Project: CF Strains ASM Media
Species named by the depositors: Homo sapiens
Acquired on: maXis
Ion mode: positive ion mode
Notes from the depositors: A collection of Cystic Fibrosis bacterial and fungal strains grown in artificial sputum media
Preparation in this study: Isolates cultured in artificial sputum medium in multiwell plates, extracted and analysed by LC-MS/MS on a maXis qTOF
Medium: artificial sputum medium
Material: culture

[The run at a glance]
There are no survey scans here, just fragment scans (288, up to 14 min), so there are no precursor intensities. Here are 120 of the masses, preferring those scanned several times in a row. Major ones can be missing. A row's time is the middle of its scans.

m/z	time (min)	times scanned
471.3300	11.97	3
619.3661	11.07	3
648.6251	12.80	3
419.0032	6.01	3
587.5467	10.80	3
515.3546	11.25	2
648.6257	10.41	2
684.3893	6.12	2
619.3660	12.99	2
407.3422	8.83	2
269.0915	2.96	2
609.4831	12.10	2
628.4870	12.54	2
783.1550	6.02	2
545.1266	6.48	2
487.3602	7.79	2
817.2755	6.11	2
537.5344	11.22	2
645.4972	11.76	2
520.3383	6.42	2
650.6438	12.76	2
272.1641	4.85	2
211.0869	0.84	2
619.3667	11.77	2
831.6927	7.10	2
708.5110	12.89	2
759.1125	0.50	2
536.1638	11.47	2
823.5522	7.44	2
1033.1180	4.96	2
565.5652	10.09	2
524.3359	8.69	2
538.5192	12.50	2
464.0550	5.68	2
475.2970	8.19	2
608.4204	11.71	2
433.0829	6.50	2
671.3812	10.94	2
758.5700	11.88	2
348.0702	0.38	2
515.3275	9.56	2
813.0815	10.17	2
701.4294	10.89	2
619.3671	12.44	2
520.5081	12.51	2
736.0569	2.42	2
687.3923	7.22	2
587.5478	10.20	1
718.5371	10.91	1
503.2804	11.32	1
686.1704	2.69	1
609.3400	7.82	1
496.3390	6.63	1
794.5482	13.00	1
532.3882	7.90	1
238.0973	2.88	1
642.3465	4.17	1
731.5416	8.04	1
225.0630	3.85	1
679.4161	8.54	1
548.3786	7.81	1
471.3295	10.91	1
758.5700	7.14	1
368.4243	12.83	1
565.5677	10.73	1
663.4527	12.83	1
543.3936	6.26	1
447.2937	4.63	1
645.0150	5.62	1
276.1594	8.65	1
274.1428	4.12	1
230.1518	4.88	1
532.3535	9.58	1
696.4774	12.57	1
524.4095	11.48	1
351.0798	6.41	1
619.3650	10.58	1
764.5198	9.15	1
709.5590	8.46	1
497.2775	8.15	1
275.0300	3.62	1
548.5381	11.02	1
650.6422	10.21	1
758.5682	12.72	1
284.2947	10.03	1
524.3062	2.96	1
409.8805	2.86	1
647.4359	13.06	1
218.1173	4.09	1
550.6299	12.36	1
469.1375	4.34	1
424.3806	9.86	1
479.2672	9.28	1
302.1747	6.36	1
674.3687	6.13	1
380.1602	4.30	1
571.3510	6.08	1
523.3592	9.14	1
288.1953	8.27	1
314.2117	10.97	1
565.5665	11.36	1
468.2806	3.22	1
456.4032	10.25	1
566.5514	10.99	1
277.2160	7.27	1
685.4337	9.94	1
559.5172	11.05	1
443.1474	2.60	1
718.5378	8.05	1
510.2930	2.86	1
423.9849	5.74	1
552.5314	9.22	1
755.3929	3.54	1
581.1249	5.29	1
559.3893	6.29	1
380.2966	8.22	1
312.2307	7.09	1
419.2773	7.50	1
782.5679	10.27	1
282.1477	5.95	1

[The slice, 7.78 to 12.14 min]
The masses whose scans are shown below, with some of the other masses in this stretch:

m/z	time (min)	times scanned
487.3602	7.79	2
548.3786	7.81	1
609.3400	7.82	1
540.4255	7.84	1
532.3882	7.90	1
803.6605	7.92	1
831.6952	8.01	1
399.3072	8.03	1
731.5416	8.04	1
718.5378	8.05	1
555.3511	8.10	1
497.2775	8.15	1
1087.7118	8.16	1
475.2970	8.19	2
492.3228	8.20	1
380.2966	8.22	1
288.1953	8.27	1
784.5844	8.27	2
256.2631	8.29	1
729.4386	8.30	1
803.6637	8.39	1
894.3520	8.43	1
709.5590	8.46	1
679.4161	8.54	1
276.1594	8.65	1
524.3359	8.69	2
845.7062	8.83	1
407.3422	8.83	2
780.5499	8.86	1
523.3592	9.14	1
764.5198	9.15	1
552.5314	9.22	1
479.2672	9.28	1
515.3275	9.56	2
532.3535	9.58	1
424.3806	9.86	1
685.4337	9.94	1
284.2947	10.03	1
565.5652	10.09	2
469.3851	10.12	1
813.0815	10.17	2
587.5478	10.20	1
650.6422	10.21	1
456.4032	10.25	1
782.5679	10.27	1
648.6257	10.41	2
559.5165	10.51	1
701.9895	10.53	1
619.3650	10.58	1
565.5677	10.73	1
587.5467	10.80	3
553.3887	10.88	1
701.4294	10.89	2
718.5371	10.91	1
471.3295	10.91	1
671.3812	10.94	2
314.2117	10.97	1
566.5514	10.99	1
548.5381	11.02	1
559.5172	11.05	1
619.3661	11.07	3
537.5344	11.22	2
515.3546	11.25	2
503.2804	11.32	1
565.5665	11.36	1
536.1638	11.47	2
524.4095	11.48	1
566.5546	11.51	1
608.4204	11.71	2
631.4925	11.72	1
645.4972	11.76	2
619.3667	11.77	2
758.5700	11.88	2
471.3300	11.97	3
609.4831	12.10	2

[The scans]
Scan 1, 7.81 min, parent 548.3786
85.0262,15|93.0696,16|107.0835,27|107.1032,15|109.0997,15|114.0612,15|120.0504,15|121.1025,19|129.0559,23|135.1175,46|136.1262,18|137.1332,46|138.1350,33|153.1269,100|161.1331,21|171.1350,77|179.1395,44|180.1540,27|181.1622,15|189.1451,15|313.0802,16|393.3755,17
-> Assigned ions: 153.1269 C10H17O+, 137.1332 C10H17+, 135.1175 C10H15+. Ion C28H54NO9+, likely [M+NH4]+ of C28H50O9; structure open. Much of the strong signal is not assigned to this ion.

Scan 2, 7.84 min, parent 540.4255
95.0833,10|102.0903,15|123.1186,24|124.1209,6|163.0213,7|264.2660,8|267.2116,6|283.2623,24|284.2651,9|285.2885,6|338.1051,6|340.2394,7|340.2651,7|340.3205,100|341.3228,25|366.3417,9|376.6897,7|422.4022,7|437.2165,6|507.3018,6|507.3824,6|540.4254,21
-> Assigned product ions: 422.4022 C27H52NO2+, 340.3205 C21H42NO2+, 283.2623 C18H35O2+, 267.2116 C20H27+, 102.0903 C5H12NO+. Ion formula probably C31H58NO6+. Estimated probability 0.84.

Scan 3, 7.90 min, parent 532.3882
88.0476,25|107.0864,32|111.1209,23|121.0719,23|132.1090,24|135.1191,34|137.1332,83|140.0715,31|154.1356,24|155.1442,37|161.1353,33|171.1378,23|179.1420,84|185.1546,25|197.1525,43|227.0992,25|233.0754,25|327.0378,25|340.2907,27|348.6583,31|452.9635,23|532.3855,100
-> Low-mass fragments fit 155.1442 C10H19O+, 140.0715 C7H10NO2+, 137.1332 C10H17+, 107.0864 C8H11+.

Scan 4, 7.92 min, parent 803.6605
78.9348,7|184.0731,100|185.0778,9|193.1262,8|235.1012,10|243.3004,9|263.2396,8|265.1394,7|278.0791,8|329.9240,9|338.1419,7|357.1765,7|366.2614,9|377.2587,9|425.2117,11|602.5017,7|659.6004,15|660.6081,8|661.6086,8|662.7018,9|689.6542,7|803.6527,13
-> Ion formula probably C45H92N2O7P+. A better scan would help confirm this. Estimated probability 0.71.

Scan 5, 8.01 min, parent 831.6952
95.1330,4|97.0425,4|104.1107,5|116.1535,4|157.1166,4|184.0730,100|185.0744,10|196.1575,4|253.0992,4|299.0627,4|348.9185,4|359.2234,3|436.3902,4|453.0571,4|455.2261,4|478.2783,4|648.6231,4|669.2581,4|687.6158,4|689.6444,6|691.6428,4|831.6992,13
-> Ion C47H96N2O7P+, likely [M+H]+ of C47H95N2O7P; structure open. Estimated probability 0.75. Likely class: Glycerophospholipids.

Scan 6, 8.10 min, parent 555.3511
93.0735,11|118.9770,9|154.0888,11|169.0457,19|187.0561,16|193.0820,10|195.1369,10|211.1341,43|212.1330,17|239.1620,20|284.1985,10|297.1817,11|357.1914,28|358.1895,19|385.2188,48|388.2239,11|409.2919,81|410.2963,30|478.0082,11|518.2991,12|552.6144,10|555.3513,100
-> Fragment formulas: 385.2188 C18H34NaO7+, 239.1620 C12H24NaO3+, 211.1341 C12H19O3+. Ion formula probably C28H52NaO9+. Estimated probability 0.58.

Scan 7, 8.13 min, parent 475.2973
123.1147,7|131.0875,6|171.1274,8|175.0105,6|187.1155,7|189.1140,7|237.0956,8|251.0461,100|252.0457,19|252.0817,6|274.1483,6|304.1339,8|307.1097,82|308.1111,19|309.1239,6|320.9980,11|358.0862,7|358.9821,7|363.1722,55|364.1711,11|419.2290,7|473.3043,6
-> Ion C28H44O4P+, likely [M+H]+ of C28H43O4P; structure open. A better scan would help confirm this. Estimated probability 0.75.
Possible structures for C28H43O4P [M+H]+ (probability): CC(C)(C)CC(C)(C)c1ccc(OP(=O)(O)Oc2ccc(C(C)(C)CC(C)(C)C)cc2)cc1 15%; bis(4-tert-butylphenyl) 2-ethylhexyl phosphate, CCCCC(CC)COP(=O)(Oc1ccc(C(C)(C)C)cc1)Oc1ccc(C(C)(C)C)cc1 15%; 2-hexyldecyl diphenyl phosphate, CCCCCCCCC(CCCCCC)COP(=O)(Oc1ccccc1)Oc1ccccc1 3%; none of these 67%

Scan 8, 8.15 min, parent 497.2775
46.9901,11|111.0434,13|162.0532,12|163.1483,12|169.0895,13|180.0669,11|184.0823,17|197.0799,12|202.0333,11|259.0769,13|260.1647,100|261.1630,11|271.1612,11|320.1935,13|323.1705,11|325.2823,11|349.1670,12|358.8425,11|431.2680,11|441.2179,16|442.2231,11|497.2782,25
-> Appears at about the same time as scan 7, and together they fit one molecule, C28H43O4P, as [M+H]+ there and [M+Na]+ here. That would make the ion C28H43NaO4P+.

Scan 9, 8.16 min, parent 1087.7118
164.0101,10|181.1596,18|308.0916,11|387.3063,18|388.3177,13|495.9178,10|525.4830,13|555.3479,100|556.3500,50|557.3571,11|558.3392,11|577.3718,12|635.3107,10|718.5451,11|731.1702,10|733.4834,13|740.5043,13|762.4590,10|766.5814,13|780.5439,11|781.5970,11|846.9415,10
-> Ion formula probably C56H104NaO18+. A better scan would help confirm this. Much of the strong signal is not assigned to this ion.

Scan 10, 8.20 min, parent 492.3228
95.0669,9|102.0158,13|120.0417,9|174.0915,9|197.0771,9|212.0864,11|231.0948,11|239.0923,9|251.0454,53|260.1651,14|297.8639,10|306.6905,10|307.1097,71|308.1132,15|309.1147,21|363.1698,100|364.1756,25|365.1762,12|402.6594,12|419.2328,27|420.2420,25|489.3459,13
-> Comes out with scan 7, and the two masses fit one molecule, C28H43O4P, as [M+H]+ there and [M+NH4]+ here. From this scan alone: Assigned product ions: 419.2328 C26H31N2O3+, 363.1698 C22H23N2O3+, 307.1097 C18H15N2O3+, 260.1651 C16H22NO2+, 174.0915 C11H12NO+. Ion formula probably C30H42N3O3+. Estimated probability 0.51.

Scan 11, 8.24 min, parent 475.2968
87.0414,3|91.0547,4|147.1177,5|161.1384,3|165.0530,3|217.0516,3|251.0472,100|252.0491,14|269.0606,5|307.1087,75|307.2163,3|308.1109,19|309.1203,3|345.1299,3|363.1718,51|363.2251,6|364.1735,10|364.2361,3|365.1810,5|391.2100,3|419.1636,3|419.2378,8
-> Assigned product ions: 363.1718 C20H28O4P+, 307.1087 C16H20O4P+. Ion C28H44O4P+, likely [M+H]+ of C28H43O4P; structure open. Estimated probability 0.86. Likely class: Organic phosphoric acids and derivatives.

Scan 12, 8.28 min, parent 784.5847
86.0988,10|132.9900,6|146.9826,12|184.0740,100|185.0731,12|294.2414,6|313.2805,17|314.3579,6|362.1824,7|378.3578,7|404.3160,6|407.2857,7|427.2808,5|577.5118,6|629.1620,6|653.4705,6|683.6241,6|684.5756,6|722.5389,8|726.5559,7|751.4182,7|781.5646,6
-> Fragments: 653.4705 C41H66O4P+, 404.3160 C25H42NO3+, 184.0740 C5H15NO4P+. Ion C44H83NO8P+, likely [M+H]+ of C44H82NO8P; structure open. Estimated probability 0.81. Likely class: Glycerophospholipids.

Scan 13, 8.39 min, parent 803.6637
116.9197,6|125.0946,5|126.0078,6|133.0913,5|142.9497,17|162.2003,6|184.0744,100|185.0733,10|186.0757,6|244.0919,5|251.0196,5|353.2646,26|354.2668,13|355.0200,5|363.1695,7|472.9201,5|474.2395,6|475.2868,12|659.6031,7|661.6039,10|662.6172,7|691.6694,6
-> Fragments: 691.6694 C44H87N2O3+, 662.6172 C39H85NO4P+, 186.0757 C8H12NO4+. Ion formula probably C45H92N2O7P+. Estimated probability 0.82.

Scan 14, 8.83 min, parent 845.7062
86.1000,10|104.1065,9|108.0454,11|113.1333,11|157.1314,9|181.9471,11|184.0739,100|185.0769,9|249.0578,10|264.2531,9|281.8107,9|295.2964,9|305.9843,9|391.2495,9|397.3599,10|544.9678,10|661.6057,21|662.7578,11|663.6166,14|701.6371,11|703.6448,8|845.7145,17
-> A weak lead: PC O-40:2, C48H94NO7P, [M+NH4]+. A better scan would help confirm this. Estimated probability 0.68.

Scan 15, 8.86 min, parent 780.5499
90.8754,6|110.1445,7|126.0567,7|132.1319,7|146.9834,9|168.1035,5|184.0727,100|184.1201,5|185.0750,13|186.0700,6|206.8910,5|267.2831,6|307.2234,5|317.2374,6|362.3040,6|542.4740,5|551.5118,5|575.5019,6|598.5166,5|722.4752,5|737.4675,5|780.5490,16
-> Assigned ions: 722.4752 C40H69NO8P+, 575.5019 C37H67O4+, 362.3040 C23H40NO2+, 184.0727 C5H15NO4P+, 146.9834 C4H4O4P+. Ion C44H79NO8P+, likely [M+H]+ of C44H78NO8P; structure open. Estimated probability 0.75.

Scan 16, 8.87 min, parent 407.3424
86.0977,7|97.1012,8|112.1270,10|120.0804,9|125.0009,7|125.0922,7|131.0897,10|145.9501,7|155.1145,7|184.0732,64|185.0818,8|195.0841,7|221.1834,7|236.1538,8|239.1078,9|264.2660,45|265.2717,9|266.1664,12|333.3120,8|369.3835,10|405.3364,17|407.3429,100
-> Low-mass fragments fit 97.1012 C7H13+, 86.0977 C5H12N+.

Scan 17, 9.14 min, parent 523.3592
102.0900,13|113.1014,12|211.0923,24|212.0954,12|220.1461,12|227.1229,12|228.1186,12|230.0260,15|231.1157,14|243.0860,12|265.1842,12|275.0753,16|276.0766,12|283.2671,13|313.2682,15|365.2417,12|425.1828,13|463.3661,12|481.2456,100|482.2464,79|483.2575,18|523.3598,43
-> No confident match or formula.

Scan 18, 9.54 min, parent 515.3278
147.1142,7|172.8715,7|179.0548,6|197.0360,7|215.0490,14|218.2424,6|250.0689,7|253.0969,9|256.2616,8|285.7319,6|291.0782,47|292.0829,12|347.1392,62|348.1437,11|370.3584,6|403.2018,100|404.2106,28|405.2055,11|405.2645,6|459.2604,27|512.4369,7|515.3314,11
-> Peaks explained: 403.2018 C23H32O4P+, 347.1392 C19H24O4P+. Ion C31H48O4P+, likely [M+H]+ of C31H47O4P; structure open. Estimated probability 0.85.
Possible structures for C31H47O4P [M+H]+ (probability): CC(=O)CP(=O)(Oc1ccc(C(C)(C)C)cc1C(C)(C)C)Oc1ccc(C(C)(C)C)cc1C(C)(C)C (in silico) 6%; CC(C)(C)c1cc2c(c(C(C)(C)C)c1)OP(=O)(O)Oc1c(cc(C(C)(C)C)cc1C(C)(C)C)CCC2 6%; none of these 88%

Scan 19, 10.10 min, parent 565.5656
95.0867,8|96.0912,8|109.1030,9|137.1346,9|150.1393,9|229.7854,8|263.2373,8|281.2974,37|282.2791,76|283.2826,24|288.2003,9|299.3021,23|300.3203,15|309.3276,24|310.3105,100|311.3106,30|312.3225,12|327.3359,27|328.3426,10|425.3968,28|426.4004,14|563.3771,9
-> Assigned ions: 327.3359 C20H43N2O+, 310.3105 C20H40NO+, 309.3276 C20H41N2+, 282.2791 C18H36NO+, 281.2974 C18H37N2+, 95.0867 C7H11+. Ion formula probably C36H73N2O2+. Estimated probability 0.65.
Possible structures for C36H72N2O2 [M+H]+ (probability): N-[2-(hexadecanoylamino)ethyl]octadecanamide, CCCCCCCCCCCCCCCCCC(=O)NCCNC(=O)CCCCCCCCCCCCCCC 29%; N-[4-(hexadecanoylamino)butyl]hexadecanamide, CCCCCCCCCCCCCCCC(=O)NCCCCNC(=O)CCCCCCCCCCCCCCC 11%; none of these 60%

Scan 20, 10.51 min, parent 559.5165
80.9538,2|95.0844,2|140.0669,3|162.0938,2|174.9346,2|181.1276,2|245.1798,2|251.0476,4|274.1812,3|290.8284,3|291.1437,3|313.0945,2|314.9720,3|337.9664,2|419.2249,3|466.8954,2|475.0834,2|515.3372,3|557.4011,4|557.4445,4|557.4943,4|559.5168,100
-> Ion formula probably C34H68N2NaO2+. Another ion of the same compound would help confirm this.

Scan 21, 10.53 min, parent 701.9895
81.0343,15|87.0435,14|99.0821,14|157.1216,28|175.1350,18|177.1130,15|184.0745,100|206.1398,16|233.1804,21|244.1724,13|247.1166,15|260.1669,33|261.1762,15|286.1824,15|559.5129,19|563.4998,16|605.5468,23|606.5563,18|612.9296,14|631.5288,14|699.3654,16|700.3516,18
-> Low-mass fragments fit 87.0435 C4H7O2+, 81.0343 C5H5O+.

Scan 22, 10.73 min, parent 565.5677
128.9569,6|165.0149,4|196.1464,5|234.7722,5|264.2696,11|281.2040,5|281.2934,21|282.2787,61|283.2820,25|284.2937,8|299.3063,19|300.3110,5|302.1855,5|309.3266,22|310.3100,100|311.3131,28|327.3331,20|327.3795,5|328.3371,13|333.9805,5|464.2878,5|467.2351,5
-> Peaks explained: 310.3100 C20H40NO+, 309.3266 C20H41N2+, 299.3063 C18H39N2O+, 282.2787 C18H36NO+, 281.2934 C18H37N2+, 264.2696 C18H34N+. Ion formula probably C36H73N2O2+. Estimated probability 0.62.
Possible structures for C36H72N2O2 [M+H]+ (probability): N-[2-(hexadecanoylamino)ethyl]octadecanamide, CCCCCCCCCCCCCCCCCC(=O)NCCNC(=O)CCCCCCCCCCCCCCC 20%; N-[4-(hexadecanoylamino)butyl]hexadecanamide, CCCCCCCCCCCCCCCC(=O)NCCCCNC(=O)CCCCCCCCCCCCCCC 8%; none of these 72%

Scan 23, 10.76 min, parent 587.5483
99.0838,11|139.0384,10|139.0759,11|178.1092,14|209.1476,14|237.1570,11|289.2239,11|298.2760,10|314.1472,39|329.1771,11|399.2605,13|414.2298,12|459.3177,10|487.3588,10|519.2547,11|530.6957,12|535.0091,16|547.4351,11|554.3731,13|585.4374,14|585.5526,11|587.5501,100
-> Ion formula probably C36H72N2NaO2+. Another ion of the same compound would help confirm this. Much of the strong signal is not assigned to this ion.

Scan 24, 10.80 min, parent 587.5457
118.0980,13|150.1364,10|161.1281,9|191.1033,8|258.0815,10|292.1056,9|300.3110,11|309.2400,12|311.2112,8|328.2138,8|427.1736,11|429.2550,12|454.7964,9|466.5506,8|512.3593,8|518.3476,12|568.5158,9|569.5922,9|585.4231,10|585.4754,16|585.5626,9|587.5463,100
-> Ion formula probably C36H72N2NaO2+. Another ion of the same compound would help confirm this.

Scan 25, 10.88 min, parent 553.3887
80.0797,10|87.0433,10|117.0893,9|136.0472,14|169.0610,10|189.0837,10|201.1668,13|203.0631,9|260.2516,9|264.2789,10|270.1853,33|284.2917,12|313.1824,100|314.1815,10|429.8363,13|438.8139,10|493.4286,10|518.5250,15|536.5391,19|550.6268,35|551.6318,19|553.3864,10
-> Ion formula probably C33H54NaO5+. A better scan would help confirm this. Much of the strong signal is not assigned to this ion.

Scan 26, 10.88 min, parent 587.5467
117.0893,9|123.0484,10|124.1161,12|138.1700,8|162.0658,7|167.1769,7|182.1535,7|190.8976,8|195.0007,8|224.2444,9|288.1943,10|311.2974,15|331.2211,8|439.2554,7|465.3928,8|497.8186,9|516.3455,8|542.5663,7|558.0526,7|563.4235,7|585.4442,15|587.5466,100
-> Ion formula probably C36H72N2NaO2+. Another ion of the same compound would help confirm this.

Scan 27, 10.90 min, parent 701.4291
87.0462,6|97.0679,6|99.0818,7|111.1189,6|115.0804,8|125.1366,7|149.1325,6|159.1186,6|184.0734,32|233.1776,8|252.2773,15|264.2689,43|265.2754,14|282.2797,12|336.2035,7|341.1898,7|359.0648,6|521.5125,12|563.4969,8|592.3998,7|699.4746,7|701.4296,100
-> Low-mass fragments fit 149.1325 C11H17+, 99.0818 C6H11O+.

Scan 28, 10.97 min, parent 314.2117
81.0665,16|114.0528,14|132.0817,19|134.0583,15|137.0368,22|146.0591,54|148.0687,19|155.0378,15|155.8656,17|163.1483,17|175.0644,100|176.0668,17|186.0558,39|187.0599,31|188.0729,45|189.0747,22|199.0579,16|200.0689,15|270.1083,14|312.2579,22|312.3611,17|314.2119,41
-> Ion C20H28NO2+, likely [M+H]+ of C20H27NO2; structure open. Much of the strong signal is not assigned to this ion.

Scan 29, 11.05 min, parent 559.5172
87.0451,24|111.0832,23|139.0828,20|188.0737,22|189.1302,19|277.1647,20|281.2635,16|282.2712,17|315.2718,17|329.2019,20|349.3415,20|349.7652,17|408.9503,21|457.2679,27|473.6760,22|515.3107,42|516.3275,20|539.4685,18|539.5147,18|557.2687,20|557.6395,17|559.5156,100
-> Ion formula probably C34H68N2NaO2+. Another ion of the same compound would help confirm this. Much of the strong signal is not assigned to this ion.

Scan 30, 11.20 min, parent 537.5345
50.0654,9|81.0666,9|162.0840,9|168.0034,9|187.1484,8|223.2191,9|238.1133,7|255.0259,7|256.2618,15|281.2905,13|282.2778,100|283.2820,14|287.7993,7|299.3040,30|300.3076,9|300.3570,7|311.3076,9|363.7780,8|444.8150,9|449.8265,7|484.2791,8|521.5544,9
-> Peaks explained: 311.3076 C19H39N2O+, 299.3040 C18H39N2O+, 282.2778 C18H36NO+, 256.2618 C16H34NO+. Ion formula probably C34H69N2O2+. Estimated probability 0.60.
Possible structures for C34H68N2O2 [M+H]+ (probability): N-[2-(hexadecanoylamino)ethyl]hexadecanamide, CCCCCCCCCCCCCCCC(=O)NCCNC(=O)CCCCCCCCCCCCCCC 38%; none of these 62%

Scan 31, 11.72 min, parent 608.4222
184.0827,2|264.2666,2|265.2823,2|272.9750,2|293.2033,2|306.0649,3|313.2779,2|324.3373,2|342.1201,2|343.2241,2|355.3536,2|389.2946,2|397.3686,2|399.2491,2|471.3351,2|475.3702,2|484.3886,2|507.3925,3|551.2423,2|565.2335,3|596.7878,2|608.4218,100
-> Ion formula probably C38H55N3NaO2+. Another ion of the same compound would help confirm this.

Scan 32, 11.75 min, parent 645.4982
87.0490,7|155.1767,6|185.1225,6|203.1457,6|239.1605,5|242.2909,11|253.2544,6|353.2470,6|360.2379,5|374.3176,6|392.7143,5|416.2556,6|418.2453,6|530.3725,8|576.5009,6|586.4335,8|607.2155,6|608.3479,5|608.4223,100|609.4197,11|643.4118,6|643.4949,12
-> Ion formula probably C35H70N2O6P+. A better scan would help confirm this. Much of the strong signal is not assigned to this ion.

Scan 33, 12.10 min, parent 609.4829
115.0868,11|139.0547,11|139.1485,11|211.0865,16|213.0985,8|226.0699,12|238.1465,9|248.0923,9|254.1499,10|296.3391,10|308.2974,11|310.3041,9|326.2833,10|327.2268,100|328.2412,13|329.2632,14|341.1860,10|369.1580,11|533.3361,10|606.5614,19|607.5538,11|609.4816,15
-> Ranked ion formulas (unconfirmed): C35H65N2O6+, score 0.22. Low-mass fragments fit 139.1485 C10H19+, 115.0868 C5H11N2O+.

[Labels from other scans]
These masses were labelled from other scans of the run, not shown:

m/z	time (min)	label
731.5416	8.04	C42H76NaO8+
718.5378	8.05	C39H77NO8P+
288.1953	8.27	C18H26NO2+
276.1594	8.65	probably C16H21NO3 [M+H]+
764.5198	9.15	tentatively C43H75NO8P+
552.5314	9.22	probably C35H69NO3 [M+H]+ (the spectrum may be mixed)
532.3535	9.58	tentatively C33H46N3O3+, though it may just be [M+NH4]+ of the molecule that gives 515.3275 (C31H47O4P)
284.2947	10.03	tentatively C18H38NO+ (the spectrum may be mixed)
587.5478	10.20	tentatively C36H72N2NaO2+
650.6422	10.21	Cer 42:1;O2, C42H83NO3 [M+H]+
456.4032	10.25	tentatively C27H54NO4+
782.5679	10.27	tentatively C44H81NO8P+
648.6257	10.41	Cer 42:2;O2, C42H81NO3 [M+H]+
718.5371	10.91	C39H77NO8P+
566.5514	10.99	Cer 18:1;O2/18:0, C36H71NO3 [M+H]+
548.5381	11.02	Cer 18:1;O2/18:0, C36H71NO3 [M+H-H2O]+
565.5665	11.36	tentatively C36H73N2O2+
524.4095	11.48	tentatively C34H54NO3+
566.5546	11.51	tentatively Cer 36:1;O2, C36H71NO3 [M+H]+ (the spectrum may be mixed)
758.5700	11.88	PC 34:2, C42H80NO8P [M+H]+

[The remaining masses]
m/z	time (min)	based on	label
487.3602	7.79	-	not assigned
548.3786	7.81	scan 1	probably C28H50O9 [M+NH4]+ (the spectrum may be mixed)
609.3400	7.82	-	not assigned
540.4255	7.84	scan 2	tentatively C31H58NO6+
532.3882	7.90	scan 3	not assigned
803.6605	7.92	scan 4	tentatively C45H92N2O7P+
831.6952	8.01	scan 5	probably C47H95N2O7P [M+H]+
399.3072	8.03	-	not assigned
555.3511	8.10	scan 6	tentatively C28H52NaO9+
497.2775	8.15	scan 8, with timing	probably [M+Na]+ of the molecule that gives 475.2970 (C28H43O4P)
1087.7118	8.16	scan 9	tentatively C56H104NaO18+ (the spectrum may be mixed)
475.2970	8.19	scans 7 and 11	probably C28H43O4P [M+H]+
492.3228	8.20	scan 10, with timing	tentatively C30H42N3O3+, though it may just be [M+NH4]+ of the molecule that gives 475.2970 (C28H43O4P)
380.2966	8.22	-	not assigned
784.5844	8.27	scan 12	probably C44H82NO8P [M+H]+
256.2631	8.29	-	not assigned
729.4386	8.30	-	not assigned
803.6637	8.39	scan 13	tentatively C45H92N2O7P+
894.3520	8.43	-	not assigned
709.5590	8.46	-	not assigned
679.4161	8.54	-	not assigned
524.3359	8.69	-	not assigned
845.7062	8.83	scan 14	tentatively PC O-40:2, C48H94NO7P [M+NH4]+
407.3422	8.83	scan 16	not assigned
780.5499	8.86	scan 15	probably C44H78NO8P [M+H]+
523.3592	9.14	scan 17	not assigned
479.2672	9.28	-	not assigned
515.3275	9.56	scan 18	probably C31H47O4P [M+H]+
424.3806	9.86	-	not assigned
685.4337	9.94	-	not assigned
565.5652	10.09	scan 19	tentatively C36H73N2O2+
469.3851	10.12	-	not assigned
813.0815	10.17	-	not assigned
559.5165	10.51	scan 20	tentatively C34H68N2NaO2+
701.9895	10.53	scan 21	not assigned
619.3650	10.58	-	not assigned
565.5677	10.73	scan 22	tentatively C36H73N2O2+
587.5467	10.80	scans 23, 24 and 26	tentatively C36H72N2NaO2+ (the spectrum may be mixed)
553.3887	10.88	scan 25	tentatively C33H54NaO5+ (the spectrum may be mixed)
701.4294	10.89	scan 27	not assigned
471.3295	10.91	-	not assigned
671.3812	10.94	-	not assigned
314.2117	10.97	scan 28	probably C20H27NO2 [M+H]+ (the spectrum may be mixed)
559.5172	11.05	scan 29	tentatively C34H68N2NaO2+ (the spectrum may be mixed)
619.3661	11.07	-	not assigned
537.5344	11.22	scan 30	tentatively C34H69N2O2+
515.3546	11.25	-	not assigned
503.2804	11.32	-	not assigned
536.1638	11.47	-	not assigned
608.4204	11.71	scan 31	tentatively C38H55N3NaO2+
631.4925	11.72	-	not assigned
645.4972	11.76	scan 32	tentatively C35H70N2O6P+ (the spectrum may be mixed)
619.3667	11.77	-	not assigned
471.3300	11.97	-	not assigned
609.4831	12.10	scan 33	not assigned

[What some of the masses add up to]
- At 8.19 min, 2 masses probably come from one molecule, C28H43O4P: 475.2970 [M+H]+ and 497.2775 [M+Na]+.